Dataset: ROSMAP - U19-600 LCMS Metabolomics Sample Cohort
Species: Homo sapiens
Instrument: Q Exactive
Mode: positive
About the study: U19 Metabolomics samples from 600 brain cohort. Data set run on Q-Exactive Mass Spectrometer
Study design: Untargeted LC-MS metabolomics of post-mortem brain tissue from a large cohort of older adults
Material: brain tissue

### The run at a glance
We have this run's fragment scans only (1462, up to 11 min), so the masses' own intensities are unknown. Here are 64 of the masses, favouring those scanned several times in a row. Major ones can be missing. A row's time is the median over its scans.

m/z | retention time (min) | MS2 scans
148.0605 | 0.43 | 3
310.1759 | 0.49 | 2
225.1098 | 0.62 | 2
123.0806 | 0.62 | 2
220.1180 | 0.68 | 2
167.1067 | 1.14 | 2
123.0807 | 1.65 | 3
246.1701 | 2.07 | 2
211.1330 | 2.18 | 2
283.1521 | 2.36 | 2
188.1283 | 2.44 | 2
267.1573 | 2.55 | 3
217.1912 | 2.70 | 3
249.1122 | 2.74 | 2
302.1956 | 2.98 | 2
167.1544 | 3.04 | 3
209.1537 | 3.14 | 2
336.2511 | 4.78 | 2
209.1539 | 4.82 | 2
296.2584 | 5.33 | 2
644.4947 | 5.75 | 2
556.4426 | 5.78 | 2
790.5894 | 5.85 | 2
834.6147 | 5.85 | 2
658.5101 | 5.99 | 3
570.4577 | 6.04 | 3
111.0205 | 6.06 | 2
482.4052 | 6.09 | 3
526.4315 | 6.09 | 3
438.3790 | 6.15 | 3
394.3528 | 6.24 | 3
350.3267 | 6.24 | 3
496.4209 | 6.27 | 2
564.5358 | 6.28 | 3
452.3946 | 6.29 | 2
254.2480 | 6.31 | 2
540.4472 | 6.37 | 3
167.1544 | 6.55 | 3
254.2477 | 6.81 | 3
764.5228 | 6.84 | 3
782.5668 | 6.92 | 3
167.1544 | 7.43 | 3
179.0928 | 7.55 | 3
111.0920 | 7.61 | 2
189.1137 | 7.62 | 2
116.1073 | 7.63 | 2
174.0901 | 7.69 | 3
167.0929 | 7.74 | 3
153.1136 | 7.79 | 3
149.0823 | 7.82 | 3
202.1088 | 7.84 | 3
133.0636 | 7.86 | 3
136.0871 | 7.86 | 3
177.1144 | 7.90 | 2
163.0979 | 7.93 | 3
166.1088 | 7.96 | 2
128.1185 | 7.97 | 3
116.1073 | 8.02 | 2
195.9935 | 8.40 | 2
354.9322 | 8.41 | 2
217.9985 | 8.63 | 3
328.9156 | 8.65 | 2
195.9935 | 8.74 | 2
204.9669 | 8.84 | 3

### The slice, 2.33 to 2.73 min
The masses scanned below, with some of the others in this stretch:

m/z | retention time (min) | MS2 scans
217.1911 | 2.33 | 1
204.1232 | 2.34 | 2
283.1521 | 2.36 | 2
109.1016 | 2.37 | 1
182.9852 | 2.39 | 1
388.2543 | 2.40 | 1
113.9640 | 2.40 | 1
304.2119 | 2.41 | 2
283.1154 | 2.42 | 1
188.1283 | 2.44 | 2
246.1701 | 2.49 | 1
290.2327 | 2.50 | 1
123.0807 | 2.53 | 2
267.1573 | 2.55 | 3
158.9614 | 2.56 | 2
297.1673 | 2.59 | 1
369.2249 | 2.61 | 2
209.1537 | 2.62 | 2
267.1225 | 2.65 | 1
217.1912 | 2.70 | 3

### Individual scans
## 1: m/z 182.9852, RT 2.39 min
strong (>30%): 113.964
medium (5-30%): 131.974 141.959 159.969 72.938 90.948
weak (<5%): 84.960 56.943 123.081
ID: Likely inorganic or metal-containing ion. (p = 0.80)

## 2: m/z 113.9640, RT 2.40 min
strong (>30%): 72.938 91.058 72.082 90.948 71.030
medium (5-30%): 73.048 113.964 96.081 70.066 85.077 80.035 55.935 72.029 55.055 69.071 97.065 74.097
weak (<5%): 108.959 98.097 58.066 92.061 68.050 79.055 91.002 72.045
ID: Likely iron adduct ion: FeC2H4NO+. (p = 0.97)

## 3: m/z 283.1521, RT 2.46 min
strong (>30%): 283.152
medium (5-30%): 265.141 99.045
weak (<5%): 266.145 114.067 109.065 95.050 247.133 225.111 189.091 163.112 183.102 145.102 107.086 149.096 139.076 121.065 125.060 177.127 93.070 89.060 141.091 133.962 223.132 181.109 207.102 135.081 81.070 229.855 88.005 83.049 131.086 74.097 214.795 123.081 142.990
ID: Likely formula C13H24O5 ([M+Na]+, ion C13H24NaO5+). A better scan would help confirm this. (p = 0.77).
Fragment ions:
m/z 283.152 precursor
m/z 265.141 C13H22NaO4+ (loss of H2O)
m/z 225.111 C10H18NaO4+ (loss of C3H6O)
m/z 223.132 C11H20NaO3+ (loss of C2H4O2)
m/z 183.102 C10H15O3+
m/z 177.127 C12H17O+
m/z 163.112 C11H15O+
m/z 149.096 C10H13O+
m/z 145.102 C11H13+
m/z 141.091 C8H13O2+
m/z 139.076 C8H11O2+
m/z 135.081 C9H11O+
m/z 131.086 C10H11+
m/z 125.060 C7H9O2+
m/z 123.081 C8H11O+
m/z 121.065 C8H9O+
m/z 109.065 C7H9O+
m/z 107.086 C8H11+
m/z 99.045 C5H7O2+
m/z 95.050 C6H7O+
m/z 93.070 C7H9+
m/z 89.060 C4H9O2+
m/z 83.049 C5H7O+
m/z 81.070 C6H9+

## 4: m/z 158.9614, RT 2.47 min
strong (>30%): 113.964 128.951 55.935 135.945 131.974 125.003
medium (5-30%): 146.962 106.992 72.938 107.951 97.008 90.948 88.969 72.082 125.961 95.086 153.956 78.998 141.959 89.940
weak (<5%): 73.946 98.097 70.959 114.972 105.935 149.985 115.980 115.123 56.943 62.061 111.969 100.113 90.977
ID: Likely salt cluster ion. (p = 0.80)

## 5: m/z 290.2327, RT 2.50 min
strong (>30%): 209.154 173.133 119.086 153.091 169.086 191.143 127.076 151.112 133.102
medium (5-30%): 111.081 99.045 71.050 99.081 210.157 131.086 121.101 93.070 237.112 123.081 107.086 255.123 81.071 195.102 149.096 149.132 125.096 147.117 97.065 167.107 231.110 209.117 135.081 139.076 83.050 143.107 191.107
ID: Tentative composition C15H32NO4+. (p = 0.74).
Fragment ions:
m/z 209.154 C13H21O2+
m/z 191.143 C13H19O+
m/z 173.133 C13H17+
m/z 153.091 C9H13O2+
m/z 151.112 C10H15O+
m/z 149.132 C11H17+
m/z 149.096 C10H13O+
m/z 147.117 C11H15+
m/z 143.107 C8H15O2+
m/z 139.076 C8H11O2+
m/z 135.081 C9H11O+
m/z 133.102 C10H13+
m/z 131.086 C10H11+
m/z 127.076 C7H11O2+
m/z 125.096 C8H13O+
m/z 123.081 C8H11O+
m/z 121.101 C9H13+
m/z 119.086 C9H11+
m/z 111.081 C7H11O+
m/z 107.086 C8H11+
m/z 99.081 C6H11O+
m/z 99.045 C5H7O2+
m/z 97.065 C6H9O+
m/z 93.070 C7H9+
m/z 83.050 C5H7O+
m/z 81.071 C6H9+
m/z 71.050 C4H7O+

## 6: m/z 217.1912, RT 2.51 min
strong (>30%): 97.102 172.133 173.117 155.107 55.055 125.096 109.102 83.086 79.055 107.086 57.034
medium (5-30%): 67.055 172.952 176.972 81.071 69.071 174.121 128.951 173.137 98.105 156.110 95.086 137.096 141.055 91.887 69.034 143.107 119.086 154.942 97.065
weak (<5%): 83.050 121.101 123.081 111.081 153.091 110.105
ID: Tentative composition C11H25N2O2+. Another ion of the same compound would help confirm this. (p = 0.73).
Fragment ions:
m/z 172.133 C9H18NO2+ (loss of C2H7N)
m/z 143.107 C8H15O2+ (loss of C3H10N2)
m/z 125.096 C8H13O+
m/z 121.101 C9H13+
m/z 119.086 C9H11+
m/z 111.081 C7H11O+
m/z 109.102 C8H13+
m/z 107.086 C8H11+
m/z 97.102 C7H13+
m/z 97.065 C6H9O+
m/z 95.086 C7H11+
m/z 83.086 C6H11+
m/z 83.050 C5H7O+
m/z 81.071 C6H9+
m/z 79.055 C6H7+
m/z 69.071 C5H9+
m/z 69.034 C4H5O+
m/z 67.055 C5H7+
m/z 57.034 C3H5O+
m/z 55.055 C4H7+

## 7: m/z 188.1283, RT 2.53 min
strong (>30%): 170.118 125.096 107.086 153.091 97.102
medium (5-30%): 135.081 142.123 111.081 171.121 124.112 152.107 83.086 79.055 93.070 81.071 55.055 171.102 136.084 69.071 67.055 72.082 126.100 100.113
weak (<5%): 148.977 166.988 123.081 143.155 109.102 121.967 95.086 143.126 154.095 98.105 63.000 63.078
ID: Tentatively 9-amino-9-oxononanoic acid, NC(=O)CCCCCCCC(=O)O (C9H17NO3, [M+H]+). (p = 0.51). Likely class: Fatty Acyls.
Fragment ions:
m/z 171.102 C9H15O3+ (loss of NH3)
m/z 170.118 C9H16NO2+ (loss of H2O)
m/z 153.091 C9H13O2+ (loss of H2O + NH3)
m/z 152.107 C9H14NO+ (loss of 2 H2O)
m/z 142.123 C8H16NO+ (loss of CH2O2)
m/z 135.081 C9H11O+ (loss of 2 H2O + NH3)
m/z 125.096 C8H13O+ (loss of CH5NO2)
m/z 124.112 C8H14N+ (loss of CH2O2 + H2O)
m/z 111.081 C7H11O+ (loss of C2H7NO2)
m/z 107.086 C8H11+
m/z 100.113 C6H14N+ (loss of C3H4O3)
m/z 97.102 C7H13+ (loss of C2H5NO3)
m/z 93.070 C7H9+
m/z 83.086 C6H11+
m/z 81.071 C6H9+
m/z 79.055 C6H7+
m/z 72.082 C4H10N+
m/z 69.071 C5H9+
m/z 67.055 C5H7+
m/z 55.055 C4H7+
Candidates for C9H17NO3 [M+H]+, with the chance of each:
9-amino-9-oxononanoic acid, NC(=O)CCCCCCCC(=O)O: 51%
8-amino-7-oxononanoic acid, CC(N)C(=O)CCCCCC(=O)O: 7%
8-amino-2-methyl-8-oxooctanoic acid, CC(CCCCCC(N)=O)C(=O)O: 5%
other: 37%

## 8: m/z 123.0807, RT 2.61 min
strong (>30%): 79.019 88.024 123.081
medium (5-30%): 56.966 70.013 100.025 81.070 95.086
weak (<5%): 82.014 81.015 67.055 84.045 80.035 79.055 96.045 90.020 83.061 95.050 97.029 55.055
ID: Likely formula C8H10O ([M+H]+, ion C8H11O+).

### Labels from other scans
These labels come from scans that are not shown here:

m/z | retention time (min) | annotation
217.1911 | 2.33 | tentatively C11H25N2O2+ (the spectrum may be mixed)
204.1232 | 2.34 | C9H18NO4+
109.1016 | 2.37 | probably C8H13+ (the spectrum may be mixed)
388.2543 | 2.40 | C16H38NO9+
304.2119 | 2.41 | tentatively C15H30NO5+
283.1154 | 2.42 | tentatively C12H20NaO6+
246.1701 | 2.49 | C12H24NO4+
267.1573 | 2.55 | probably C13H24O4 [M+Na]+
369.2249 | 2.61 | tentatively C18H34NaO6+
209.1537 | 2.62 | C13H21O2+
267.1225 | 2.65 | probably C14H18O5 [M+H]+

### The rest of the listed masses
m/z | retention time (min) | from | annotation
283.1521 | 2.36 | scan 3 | probably C13H24O5 [M+Na]+
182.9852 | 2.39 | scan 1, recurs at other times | probably an inorganic or metal-containing ion (perhaps background, or a peak's tail)
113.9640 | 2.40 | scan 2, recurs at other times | probably an iron adduct ion (perhaps background, or a peak's tail)
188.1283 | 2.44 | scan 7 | tentatively 9-amino-9-oxononanoic acid, C9H17NO3 [M+H]+
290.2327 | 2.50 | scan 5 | tentatively C15H32NO4+
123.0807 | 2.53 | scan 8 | probably C8H10O [M+H]+
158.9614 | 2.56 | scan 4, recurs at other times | probably a salt cluster ion (perhaps background, or a peak's tail)
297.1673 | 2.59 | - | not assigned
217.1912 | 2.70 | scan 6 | tentatively C11H25N2O2+